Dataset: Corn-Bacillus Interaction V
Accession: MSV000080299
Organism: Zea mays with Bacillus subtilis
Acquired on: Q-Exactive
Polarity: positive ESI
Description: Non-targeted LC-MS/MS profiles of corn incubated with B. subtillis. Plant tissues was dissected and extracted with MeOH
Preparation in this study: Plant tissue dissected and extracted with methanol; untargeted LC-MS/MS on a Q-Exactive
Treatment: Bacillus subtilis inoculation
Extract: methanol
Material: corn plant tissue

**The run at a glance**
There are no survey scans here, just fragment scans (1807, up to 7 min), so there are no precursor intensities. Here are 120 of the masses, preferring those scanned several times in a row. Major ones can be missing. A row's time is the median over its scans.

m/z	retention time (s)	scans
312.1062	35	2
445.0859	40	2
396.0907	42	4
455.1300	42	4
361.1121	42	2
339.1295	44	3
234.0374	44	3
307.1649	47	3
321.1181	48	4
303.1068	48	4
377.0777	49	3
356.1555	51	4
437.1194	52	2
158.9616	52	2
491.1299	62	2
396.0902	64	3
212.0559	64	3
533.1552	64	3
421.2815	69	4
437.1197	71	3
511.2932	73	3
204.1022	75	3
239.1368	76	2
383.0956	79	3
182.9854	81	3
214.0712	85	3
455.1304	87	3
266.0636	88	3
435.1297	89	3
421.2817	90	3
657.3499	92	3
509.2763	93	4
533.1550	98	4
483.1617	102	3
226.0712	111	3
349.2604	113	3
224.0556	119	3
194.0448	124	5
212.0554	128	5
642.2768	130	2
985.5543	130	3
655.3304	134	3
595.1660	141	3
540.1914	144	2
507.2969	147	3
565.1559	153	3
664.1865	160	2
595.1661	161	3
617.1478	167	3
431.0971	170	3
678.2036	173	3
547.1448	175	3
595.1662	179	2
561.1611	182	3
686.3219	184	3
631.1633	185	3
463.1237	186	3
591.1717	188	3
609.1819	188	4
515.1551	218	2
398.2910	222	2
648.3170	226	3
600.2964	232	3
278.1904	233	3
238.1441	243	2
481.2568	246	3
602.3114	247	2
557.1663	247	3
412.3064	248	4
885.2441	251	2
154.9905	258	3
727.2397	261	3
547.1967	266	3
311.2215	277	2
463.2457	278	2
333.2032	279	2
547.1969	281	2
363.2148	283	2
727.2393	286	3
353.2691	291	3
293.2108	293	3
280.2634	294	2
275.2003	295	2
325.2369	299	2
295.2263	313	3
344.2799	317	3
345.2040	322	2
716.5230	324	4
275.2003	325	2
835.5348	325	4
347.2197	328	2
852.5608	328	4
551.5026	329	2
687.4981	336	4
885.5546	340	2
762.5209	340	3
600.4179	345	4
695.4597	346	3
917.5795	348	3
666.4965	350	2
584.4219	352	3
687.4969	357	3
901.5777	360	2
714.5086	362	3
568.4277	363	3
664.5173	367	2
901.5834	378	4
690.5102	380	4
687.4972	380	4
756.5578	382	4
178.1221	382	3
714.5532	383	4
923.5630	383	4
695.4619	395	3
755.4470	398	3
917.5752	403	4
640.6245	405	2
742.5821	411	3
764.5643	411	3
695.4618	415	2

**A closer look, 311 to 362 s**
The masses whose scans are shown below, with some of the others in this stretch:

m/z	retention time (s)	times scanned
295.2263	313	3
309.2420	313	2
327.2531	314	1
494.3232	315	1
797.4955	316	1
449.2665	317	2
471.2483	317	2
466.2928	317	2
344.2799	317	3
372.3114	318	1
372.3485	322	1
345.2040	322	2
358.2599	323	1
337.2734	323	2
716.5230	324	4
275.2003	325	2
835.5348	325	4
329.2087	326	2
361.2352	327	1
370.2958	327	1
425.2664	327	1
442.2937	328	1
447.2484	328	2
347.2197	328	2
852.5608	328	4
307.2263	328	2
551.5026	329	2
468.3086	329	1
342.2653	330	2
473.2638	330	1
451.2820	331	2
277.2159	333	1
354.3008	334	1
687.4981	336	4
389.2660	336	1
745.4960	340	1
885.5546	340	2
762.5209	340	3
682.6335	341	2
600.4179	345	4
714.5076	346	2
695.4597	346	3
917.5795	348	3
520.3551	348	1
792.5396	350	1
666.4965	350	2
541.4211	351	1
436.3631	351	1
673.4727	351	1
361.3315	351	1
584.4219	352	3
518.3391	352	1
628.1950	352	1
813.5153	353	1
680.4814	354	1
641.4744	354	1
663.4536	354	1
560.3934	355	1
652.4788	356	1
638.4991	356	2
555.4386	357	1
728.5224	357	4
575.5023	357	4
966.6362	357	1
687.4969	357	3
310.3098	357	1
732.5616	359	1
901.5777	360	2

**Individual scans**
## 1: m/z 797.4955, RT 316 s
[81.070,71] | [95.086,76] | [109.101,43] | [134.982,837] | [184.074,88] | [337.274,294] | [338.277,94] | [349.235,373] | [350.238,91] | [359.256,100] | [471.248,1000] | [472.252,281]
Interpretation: Ion formula probably C36H79O14P2+. This ion alone may not settle the call.

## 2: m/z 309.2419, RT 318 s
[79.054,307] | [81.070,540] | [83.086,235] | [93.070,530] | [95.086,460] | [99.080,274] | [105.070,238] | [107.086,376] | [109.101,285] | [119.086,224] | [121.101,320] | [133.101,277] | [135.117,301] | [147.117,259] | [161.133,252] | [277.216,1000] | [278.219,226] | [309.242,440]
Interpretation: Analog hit: FA 18:3;O | [M+H]+ | delta +14.0157 | +CH2. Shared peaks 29, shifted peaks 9. Formula C19H32O3, [M+H]+. Treat the relationship as a lead only.
Assigned peaks: 79.054 C6H7+; 81.070 C6H9+; 83.086 C6H11+; 93.070 C7H9+; 95.086 C7H11+; 99.080 C6H11O+; 105.070 C8H9+; 107.086 C8H11+; 109.101 C8H13+; 119.086 C9H11+ loss of C10H22O3; 121.101 C9H13+ loss of C10H20O3; 133.101 C10H13+ loss of C9H20O3; 135.117 C10H15+ loss of C9H18O3; 147.117 C11H15+ loss of C8H18O3; 161.133 C12H17+ loss of C7H16O3; 277.216 C18H29O2+ loss of CH4O; 309.242 precursor

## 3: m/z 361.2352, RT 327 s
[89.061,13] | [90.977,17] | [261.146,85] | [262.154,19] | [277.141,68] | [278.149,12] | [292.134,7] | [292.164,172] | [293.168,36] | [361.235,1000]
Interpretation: Ion C20H34NaO4+, likely [M+Na]+ of C20H34O4; structure open.
Assigned peaks: 261.146 C14H22NaO3+ loss of C6H12O; 277.141 C14H22NaO4+ loss of C6H12; 361.235 precursor

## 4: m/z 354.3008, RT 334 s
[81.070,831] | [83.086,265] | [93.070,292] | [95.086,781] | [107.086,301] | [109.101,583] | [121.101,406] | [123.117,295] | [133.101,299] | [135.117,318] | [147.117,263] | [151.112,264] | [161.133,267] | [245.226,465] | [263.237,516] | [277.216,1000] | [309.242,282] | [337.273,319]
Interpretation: Ion formula C21H40NO3+; adduct and structure open.
Assigned peaks: 81.070 C6H9+; 83.086 C6H11+; 93.070 C7H9+; 95.086 C7H11+; 107.086 C8H11+; 109.101 C8H13+; 121.101 C9H13+; 123.117 C9H15+; 133.101 C10H13+; 135.117 C10H15+; 147.117 C11H15+; 151.112 C10H15O+; 161.133 C12H17+; 245.226 C18H29+; 263.237 C18H31O+ loss of C3H9NO2; 277.216 C18H29O2+; 309.242 C19H33O3+ loss of C2H7N; 337.273 C21H37O3+ loss of NH3

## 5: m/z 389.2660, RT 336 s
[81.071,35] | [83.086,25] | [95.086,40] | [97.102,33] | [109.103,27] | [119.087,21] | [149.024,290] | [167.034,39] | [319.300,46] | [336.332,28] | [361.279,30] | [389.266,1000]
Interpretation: Ion formula probably C22H38NaO4+. This ion alone may not settle the call.

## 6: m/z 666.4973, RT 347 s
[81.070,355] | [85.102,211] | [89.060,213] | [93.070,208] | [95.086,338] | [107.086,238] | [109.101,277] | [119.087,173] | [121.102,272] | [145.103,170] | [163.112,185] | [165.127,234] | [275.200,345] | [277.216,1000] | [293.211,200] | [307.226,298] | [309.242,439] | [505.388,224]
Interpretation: Ion C38H68NO8+, likely [M+NH4]+ of C38H64O8; structure open. This scan alone may not settle the call.
Assigned peaks: 81.070 C6H9+; 85.102 C6H13+; 93.070 C7H9+; 95.086 C7H11+; 107.086 C8H11+; 109.101 C8H13+; 121.102 C9H13+; 163.112 C11H15O+; 165.127 C11H17O+; 275.200 C18H27O2+; 277.216 C18H29O2+; 293.211 C18H29O3+; 307.226 C19H31O3+; 309.242 C19H33O3+; 505.388 C31H53O5+ loss of C7H15NO3

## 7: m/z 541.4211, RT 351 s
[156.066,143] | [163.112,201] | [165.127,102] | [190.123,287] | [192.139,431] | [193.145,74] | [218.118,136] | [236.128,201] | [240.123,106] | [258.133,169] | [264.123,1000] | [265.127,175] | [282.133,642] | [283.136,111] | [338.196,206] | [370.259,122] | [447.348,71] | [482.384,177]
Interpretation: By mass alone: 156.066 C7H10NO3+. No confident formula. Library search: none.

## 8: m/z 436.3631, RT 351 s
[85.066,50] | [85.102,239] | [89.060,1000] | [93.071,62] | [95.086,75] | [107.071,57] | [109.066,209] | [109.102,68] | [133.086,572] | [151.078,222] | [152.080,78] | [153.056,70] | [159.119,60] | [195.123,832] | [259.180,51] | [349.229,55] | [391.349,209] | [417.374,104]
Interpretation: Ion C23H50NO6+, likely [M+NH4]+ of C23H46O6; structure open. Likely class: Carboxylic acids and derivatives. This scan alone may not settle the call.
Assigned peaks: 85.102 C6H13+; 93.071 C7H9+; 95.086 C7H11+; 107.071 C4H11O3+; 109.102 C8H13+; 195.123 C8H19O5+
Possible structures for C23H46O6 [M+NH4]+ (probability): CCCCCCCCCCCCCCOCCOCCOCCOCCOC=O (in silico): 0.10; not listed: 0.90

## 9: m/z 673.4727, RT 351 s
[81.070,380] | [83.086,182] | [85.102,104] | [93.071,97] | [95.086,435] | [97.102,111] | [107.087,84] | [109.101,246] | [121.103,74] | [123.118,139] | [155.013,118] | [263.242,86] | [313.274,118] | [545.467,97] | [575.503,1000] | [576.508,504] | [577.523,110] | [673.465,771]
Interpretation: By mass alone: 109.101 C8H13+, 95.086 C7H11+, 83.086 C6H11+, 81.070 C6H9+. No confident formula. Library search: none.

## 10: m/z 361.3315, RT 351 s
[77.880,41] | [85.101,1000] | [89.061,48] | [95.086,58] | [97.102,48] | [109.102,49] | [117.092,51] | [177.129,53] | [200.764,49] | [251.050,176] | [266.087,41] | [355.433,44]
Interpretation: Ion C21H45O4+, likely [M+H]+ of C21H44O4; structure open. This scan alone may not settle the call.
Assigned peaks: 85.101 C6H13+; 95.086 C7H11+; 97.102 C7H13+; 109.102 C8H13+; 117.092 C6H13O2+
Possible structures for C21H44O4 [M+H]+ (probability): 1-[1-(1-dodecoxypropan-2-yloxy)propan-2-yloxy]propan-2-ol, CCCCCCCCCCCCOCC(C)OCC(C)OCC(C)O: 0.09; 2-[2-(2-pentadecoxyethoxy)ethoxy]ethanol, CCCCCCCCCCCCCCCOCCOCCOCCO: 0.05; 2-[2-(2-dodecoxypropoxy)propoxy]propan-1-ol, CCCCCCCCCCCCOC(C)COC(C)COC(C)CO: 0.03; not listed: 0.83

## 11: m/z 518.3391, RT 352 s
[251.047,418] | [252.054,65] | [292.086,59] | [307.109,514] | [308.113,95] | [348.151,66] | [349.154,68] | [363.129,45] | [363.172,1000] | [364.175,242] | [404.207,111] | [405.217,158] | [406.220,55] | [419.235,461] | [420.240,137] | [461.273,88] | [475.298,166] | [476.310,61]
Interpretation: Ion formula probably C30H49NO4P+.
Assigned peaks: 251.047 C12H12O4P+; 307.109 C16H20O4P+; 363.172 C20H28O4P+ loss of C10H21N; 419.235 C24H36O4P+ loss of C6H13N; 475.298 C28H44O4P+ loss of C2H5N

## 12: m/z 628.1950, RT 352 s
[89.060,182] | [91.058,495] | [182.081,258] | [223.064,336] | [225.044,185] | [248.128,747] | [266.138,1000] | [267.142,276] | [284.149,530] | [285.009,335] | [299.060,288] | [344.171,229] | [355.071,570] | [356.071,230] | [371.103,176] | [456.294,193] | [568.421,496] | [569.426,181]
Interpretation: Likely siloxane background ion. This scan alone may not settle the call.

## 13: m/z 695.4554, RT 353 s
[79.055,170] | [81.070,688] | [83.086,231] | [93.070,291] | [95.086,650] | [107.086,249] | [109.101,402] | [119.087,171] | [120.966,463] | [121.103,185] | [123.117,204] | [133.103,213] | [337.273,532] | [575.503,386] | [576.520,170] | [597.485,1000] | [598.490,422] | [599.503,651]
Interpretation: By mass alone: 123.117 C9H15+, 109.101 C8H13+, 107.086 C8H11+, 95.086 C7H11+, 93.070 C7H9+, 83.086 C6H11+, 81.070 C6H9+, 79.055 C6H7+. No confident formula. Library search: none.

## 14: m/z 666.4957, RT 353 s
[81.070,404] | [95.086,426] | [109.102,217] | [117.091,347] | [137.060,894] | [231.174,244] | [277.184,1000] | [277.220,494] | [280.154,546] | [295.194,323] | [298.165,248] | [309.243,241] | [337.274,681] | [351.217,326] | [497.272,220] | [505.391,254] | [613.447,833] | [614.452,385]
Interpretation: Ion formula C38H68NO8+; adduct and structure open.
Assigned peaks: 81.070 C6H9+; 95.086 C7H11+; 109.102 C8H13+; 117.091 C6H13O2+; 137.060 C8H9O2+; 231.174 C16H23O+; 277.184 C20H23N+•; 280.154 C15H22NO4+; 295.194 C20H25NO+•; 298.165 C15H24NO5+; 309.243 C19H33O3+; 337.274 C21H37O3+; 351.217 C20H31O5+; 505.391 C31H53O5+ loss of C7H15NO3; 613.447 C38H61O6+ loss of 2 H2O + NH3

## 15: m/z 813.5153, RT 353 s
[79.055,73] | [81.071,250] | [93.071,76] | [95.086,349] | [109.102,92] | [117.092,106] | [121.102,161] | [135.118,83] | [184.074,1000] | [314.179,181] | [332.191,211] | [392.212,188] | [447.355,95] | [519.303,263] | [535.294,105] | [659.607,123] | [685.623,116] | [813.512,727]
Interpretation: By mass alone: 121.102 C9H13+, 95.086 C7H11+, 93.071 C7H9+, 81.071 C6H9+, 79.055 C6H7+. No confident formula. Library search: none.

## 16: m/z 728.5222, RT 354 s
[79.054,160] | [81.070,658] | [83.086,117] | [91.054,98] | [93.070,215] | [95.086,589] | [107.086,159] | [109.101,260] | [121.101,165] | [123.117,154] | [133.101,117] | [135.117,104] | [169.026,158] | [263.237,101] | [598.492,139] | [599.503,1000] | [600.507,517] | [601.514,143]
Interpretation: [M+NH4]+ of C40H71O8P; probably CCCCCC=CCC=CCCCCCCCC(=O)OCC(COP(=O)(O)OC)OC(=O)CCCCCCCC=CCC=CCCCCC or a near isomer.
Assigned peaks: 79.054 C6H7+; 81.070 C6H9+; 83.086 C6H11+; 91.054 C7H7+; 93.070 C7H9+; 95.086 C7H11+; 107.086 C8H11+; 109.101 C8H13+; 121.101 C9H13+; 123.117 C9H15+; 133.101 C10H13+; 135.117 C10H15+; 169.026 C4H10O5P+; 263.237 C18H31O+; 599.503 C39H67O4+

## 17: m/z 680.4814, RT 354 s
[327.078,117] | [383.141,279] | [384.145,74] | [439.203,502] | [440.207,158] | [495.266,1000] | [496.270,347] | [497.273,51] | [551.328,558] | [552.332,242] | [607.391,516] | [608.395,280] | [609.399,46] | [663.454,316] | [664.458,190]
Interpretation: Likely Tris(2,4-di-tert-butylphenyl)phosphate, CC(C)(C)c1ccc(OP(=O)(Oc2ccc(C(C)(C)C)cc2C(C)(C)C)Oc2ccc(C(C)(C)C)cc2C(C)(C)C)c(C(C)(C)C)c1 (C42H63O4P, [M+NH4]+). Likely class: Organic phosphoric acids and derivatives.
Assigned peaks: 327.078 C18H16O4P+; 383.141 C22H24O4P+; 439.203 C26H32O4P+; 495.266 C30H40O4P+ loss of C12H27N; 551.328 C34H48O4P+ loss of C8H19N; 607.391 C38H56O4P+ loss of C4H11N; 663.454 C42H64O4P+ loss of NH3
Possible structures for C42H63O4P [M+NH4]+ (probability): Tris(2,4-di-tert-butylphenyl)phosphate, CC(C)(C)c1ccc(OP(=O)(Oc2ccc(C(C)(C)C)cc2C(C)(C)C)Oc2ccc(C(C)(C)C)cc2C(C)(C)C)c(C(C)(C)C)c1: 0.85; not listed: 0.15

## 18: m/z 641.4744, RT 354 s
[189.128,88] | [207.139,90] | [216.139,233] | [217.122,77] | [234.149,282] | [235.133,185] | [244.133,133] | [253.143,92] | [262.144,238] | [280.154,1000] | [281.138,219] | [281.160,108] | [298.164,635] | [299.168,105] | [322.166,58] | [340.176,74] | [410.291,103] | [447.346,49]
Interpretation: Ion formula probably C35H65N2O8+.
Assigned peaks: 189.128 C13H17O+; 207.139 C13H19O2+; 216.139 C14H18NO+; 217.122 C14H17O2+; 234.149 C14H20NO2+; 235.133 C14H19O3+; 244.133 C15H18NO2+; 253.143 C14H21O4+; 262.144 C15H20NO3+; 280.154 C15H22NO4+; 281.138 C15H21O5+; 298.164 C15H24NO5+; 322.166 C17H24NO5+; 340.176 C17H26NO6+; 410.291 C23H40NO5+; 447.346 C28H47O4+ loss of C7H18N2O4

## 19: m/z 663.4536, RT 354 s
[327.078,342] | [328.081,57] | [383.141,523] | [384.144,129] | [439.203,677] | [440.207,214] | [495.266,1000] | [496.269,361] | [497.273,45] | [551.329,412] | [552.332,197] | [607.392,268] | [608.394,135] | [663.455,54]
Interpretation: Comes out with scan 17, and together they fit one molecule, C42H63O4P, as [M+NH4]+ there and [M+H]+ here. Level 2: Tris(2,4-di-tert-butylphenyl)phosphate | C42H63O4P | [M+H]+ | CC(C)(C)c1ccc(OP(=O)(Oc2ccc(C(C)(C)C)cc2C(C)(C)C)Oc2ccc(C(C)(C)C)cc2C(C)(C)C)c(C(C)(C)C)c1. Compound class: Organic phosphoric acids and derivatives.
Assigned peaks: 327.078 C18H16O4P+; 383.141 C22H24O4P+; 439.203 C26H32O4P+; 495.266 C30H40O4P+ loss of C12H24; 551.329 C34H48O4P+ loss of C8H16; 607.392 C38H56O4P+ loss of C4H8; 663.455 precursor

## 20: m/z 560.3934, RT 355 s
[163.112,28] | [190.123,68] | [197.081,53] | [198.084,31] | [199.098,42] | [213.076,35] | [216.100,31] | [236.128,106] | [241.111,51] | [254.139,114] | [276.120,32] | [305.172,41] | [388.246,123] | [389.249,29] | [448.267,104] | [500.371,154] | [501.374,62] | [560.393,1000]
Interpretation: Ion C31H55NNaO6+, likely [M+Na]+ of C31H55NO6; structure open. This scan alone may not settle the call.
Assigned peaks: 163.112 C11H15O+; 190.123 C12H16NO+; 197.081 C10H13O4+; 199.098 C10H15O4+; 213.076 C10H13O5+; 216.100 C11H15NNaO2+; 236.128 C13H18NO3+; 241.111 C15H15NO2+•; 254.139 C13H20NO4+; 276.120 C13H19NNaO4+; 305.172 C16H26NaO4+; 388.246 C21H35NNaO4+ loss of C10H20O2; 448.267 C23H39NNaO6+ loss of C8H16; 500.371 C29H51NNaO4+ loss of C2H4O2; 560.393 precursor

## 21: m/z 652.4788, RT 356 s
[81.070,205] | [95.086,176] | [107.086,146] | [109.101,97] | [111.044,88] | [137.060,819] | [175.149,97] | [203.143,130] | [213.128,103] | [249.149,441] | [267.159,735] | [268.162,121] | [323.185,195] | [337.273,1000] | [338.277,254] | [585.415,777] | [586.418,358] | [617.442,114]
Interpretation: Ion C37H66NO8+, likely [M+NH4]+ of C37H62O8; structure open.
Assigned peaks: 81.070 C6H9+; 95.086 C7H11+; 107.086 C8H11+; 109.101 C8H13+; 111.044 C6H7O2+; 137.060 C8H9O2+; 175.149 C13H19+; 203.143 C14H19O+; 213.128 C15H17O+; 249.149 C15H21O3+; 267.159 C15H23O4+; 323.185 C18H27O5+; 337.273 C21H37O3+; 585.415 C36H57O6+; 617.442 C37H61O7+ loss of H2O + NH3

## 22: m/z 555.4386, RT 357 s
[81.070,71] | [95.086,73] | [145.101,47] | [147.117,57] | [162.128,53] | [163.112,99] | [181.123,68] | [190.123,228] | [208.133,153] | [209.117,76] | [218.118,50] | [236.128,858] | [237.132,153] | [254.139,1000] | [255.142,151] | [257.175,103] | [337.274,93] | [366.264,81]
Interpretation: Elutes with scan 20, and the two masses fit one molecule, C31H55NO6, as [M+Na]+ there and [M+NH4]+ here. So this ion is probably C31H59N2O6+.
Assigned peaks: 81.070 C6H9+; 95.086 C7H11+; 145.101 C11H13+; 147.117 C11H15+; 162.128 C11H16N+; 163.112 C11H15O+; 181.123 C11H17O2+; 190.123 C12H16NO+; 208.133 C12H18NO2+; 209.117 C12H17O3+; 218.118 C13H16NO2+; 236.128 C13H18NO3+; 254.139 C13H20NO4+; 257.175 C14H25O4+; 337.274 C21H37O3+; 366.264 C21H36NO4+ loss of C10H23NO2

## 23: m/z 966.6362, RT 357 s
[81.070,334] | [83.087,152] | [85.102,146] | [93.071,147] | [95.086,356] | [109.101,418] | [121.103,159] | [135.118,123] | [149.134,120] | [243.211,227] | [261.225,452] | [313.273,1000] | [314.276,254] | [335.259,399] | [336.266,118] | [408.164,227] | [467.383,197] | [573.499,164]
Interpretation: By mass alone: 109.101 C8H13+, 95.086 C7H11+, 85.102 C6H13+, 81.070 C6H9+. No confident formula. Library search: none.

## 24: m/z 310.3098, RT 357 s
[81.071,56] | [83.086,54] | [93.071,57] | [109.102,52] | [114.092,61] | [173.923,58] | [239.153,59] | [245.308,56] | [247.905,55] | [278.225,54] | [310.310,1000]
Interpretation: Ion formula probably C20H40NO+.

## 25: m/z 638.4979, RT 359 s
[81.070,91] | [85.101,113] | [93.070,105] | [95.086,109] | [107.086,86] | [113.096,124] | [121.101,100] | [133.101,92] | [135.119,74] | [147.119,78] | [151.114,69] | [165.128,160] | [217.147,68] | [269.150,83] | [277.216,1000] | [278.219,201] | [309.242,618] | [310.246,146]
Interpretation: Ion C37H68NO7+, likely [M+NH4]+ of C37H64O7; structure open.
Assigned peaks: 81.070 C6H9+; 85.101 C6H13+; 93.070 C7H9+; 95.086 C7H11+; 107.086 C8H11+; 113.096 C7H13O+; 121.101 C9H13+; 133.101 C10H13+; 165.128 C11H17O+; 277.216 C18H29O2+; 309.242 C19H33O3+

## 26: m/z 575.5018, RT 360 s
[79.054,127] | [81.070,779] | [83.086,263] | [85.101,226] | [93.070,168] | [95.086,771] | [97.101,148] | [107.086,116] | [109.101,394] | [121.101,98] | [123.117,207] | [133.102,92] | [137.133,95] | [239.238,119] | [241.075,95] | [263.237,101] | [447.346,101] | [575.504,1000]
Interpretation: Candidate ion formulas, none certain: C37H67O4+, score 0.61. If C37H67O4+: assigned ions: 447.346 C28H47O4+, 263.237 C18H31O+, 239.238 C16H31O+, 137.133 C10H17+, 133.102 C10H13+, 123.117 C9H15+, 121.101 C9H13+, 109.101 C8H13+, 107.086 C8H11+, 97.101 C7H13+, 95.086 C7H11+, 93.070 C7H9+, 85.101 C6H13+, 83.086 C6H11+, 81.070 C6H9+, 79.054 C6H7+. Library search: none.

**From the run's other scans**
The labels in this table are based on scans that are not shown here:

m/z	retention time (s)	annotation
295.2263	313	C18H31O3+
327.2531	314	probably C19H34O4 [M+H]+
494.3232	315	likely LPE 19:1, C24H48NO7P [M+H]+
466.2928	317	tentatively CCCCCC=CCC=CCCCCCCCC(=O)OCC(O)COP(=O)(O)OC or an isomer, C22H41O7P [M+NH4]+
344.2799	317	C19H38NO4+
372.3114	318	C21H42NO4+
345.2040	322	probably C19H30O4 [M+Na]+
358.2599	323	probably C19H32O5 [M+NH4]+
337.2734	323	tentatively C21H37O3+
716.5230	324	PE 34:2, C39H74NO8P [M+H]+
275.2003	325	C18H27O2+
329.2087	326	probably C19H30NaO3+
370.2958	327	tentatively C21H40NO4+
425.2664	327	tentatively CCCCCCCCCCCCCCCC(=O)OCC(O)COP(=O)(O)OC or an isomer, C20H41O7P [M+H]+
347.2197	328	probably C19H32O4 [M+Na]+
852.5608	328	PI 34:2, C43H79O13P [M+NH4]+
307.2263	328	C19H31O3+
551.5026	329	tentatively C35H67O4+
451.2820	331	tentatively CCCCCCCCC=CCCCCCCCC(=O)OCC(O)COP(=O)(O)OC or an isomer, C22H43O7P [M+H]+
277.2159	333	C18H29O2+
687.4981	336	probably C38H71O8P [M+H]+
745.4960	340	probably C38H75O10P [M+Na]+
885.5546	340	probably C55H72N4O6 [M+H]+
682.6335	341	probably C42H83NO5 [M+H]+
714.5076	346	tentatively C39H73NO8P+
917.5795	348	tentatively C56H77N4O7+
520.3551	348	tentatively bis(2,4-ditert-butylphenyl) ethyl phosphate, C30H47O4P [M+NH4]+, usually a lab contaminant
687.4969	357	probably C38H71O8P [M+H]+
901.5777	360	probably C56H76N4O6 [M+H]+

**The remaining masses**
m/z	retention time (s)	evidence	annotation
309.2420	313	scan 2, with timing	probably [M+H-H2O]+ of the molecule that gives 327.2531 (C19H34O4)
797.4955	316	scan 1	tentatively C36H79O14P2+
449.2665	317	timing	probably [M+H]+ of the molecule that gives 466.2928 (tentatively CCCCCC=CCC=CCCCCCCCC(=O)OCC(O)COP(=O)(O)OC or an isomer)
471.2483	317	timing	probably [M+Na]+ of the molecule that gives 466.2928 (tentatively CCCCCC=CCC=CCCCCCCCC(=O)OCC(O)COP(=O)(O)OC or an isomer)
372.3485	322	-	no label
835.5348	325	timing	probably [M+H]+ of the molecule that gives 852.5608 (PI 34:2)
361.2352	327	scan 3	probably C20H34O4 [M+Na]+
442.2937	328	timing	probably [M+NH4]+ of the molecule that gives 425.2664 (tentatively CCCCCCCCCCCCCCCC(=O)OCC(O)COP(=O)(O)OC or an isomer)
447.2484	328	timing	probably [M+Na]+ of the molecule that gives 425.2664 (tentatively CCCCCCCCCCCCCCCC(=O)OCC(O)COP(=O)(O)OC or an isomer)
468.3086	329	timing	probably [M+NH4]+ of the molecule that gives 451.2820 (tentatively CCCCCCCCC=CCCCCCCCC(=O)OCC(O)COP(=O)(O)OC or an isomer)
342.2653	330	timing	probably [M+NH4]+ of the molecule that gives 347.2197 (C19H32O4)
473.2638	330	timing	probably [M+Na]+ of the molecule that gives 451.2820 (tentatively CCCCCCCCC=CCCCCCCCC(=O)OCC(O)COP(=O)(O)OC or an isomer)
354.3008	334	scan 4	C21H40NO3+
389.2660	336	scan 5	tentatively C22H38NaO4+
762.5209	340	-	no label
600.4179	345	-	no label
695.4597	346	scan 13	no label
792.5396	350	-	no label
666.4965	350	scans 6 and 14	probably C38H64O8 [M+NH4]+
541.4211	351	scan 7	no label
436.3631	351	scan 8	probably C23H46O6 [M+NH4]+
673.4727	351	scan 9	no label
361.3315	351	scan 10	probably C21H44O4 [M+H]+
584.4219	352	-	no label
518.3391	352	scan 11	tentatively C30H49NO4P+
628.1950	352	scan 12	probably a siloxane background ion
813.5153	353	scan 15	no label
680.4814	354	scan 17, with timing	probably [M+NH4]+ of the molecule that gives 663.4536 (putatively Tris(2,4-di-tert-butylphenyl)phosphate), usually a lab contaminant
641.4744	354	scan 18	tentatively C35H65N2O8+
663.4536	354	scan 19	putatively Tris(2,4-di-tert-butylphenyl)phosphate, C42H63O4P [M+H]+, usually a lab contaminant
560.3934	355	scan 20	probably C31H55NO6 [M+Na]+
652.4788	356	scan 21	probably C37H62O8 [M+NH4]+
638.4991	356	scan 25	probably C37H64O7 [M+NH4]+
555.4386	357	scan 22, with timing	probably [M+NH4]+ of the molecule that gives 560.3934 (C31H55NO6)
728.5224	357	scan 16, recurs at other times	likely CCCCCC=CCC=CCCCCCCCC(=O)OCC(COP(=O)(O)OC)OC(=O)CCCCCCCC=CCC=CCCCCC or an isomer, C40H71O8P [M+NH4]+ (perhaps background, or a peak's tail)
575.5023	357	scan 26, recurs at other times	no label (perhaps background, or a peak's tail)
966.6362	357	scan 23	no label
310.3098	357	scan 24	tentatively C20H40NO+
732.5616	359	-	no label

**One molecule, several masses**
- At 314 s, 2 masses probably come from one molecule, C19H34O4: 327.2531 [M+H]+ and 309.2420 [M+H-H2O]+.
- At 317 s, 3 masses probably come from one molecule, tentatively CCCCCC=CCC=CCCCCCCCC(=O)OCC(O)COP(=O)(O)OC or an isomer (C22H41O7P): 466.2928 [M+NH4]+, 449.2665 [M+H]+ and 471.2483 [M+Na]+.
- At 327 s, 3 masses probably come from one molecule, tentatively CCCCCCCCCCCCCCCC(=O)OCC(O)COP(=O)(O)OC or an isomer (C20H41O7P): 425.2664 [M+H]+, 447.2484 [M+Na]+ and 442.2937 [M+NH4]+.
- At 328 s, 2 masses probably come from one molecule, C19H32O4: 347.2197 [M+Na]+ and 342.2653 [M+NH4]+.
- At 328 s, 2 masses probably come from one molecule, PI 34:2 (C43H79O13P): 852.5608 [M+NH4]+ and 835.5348 [M+H]+.
- At 331 s, 3 masses probably come from one molecule, tentatively CCCCCCCCC=CCCCCCCCC(=O)OCC(O)COP(=O)(O)OC or an isomer (C22H43O7P): 451.2820 [M+H]+, 473.2638 [M+Na]+ and 468.3086 [M+NH4]+.
- At 354 s, 2 masses probably come from one molecule, putatively Tris(2,4-di-tert-butylphenyl)phosphate (C42H63O4P), usually a lab contaminant: 663.4536 [M+H]+ and 680.4814 [M+NH4]+.
- At 355 s, 2 masses probably come from one molecule, C31H55NO6: 560.3934 [M+Na]+ and 555.4386 [M+NH4]+.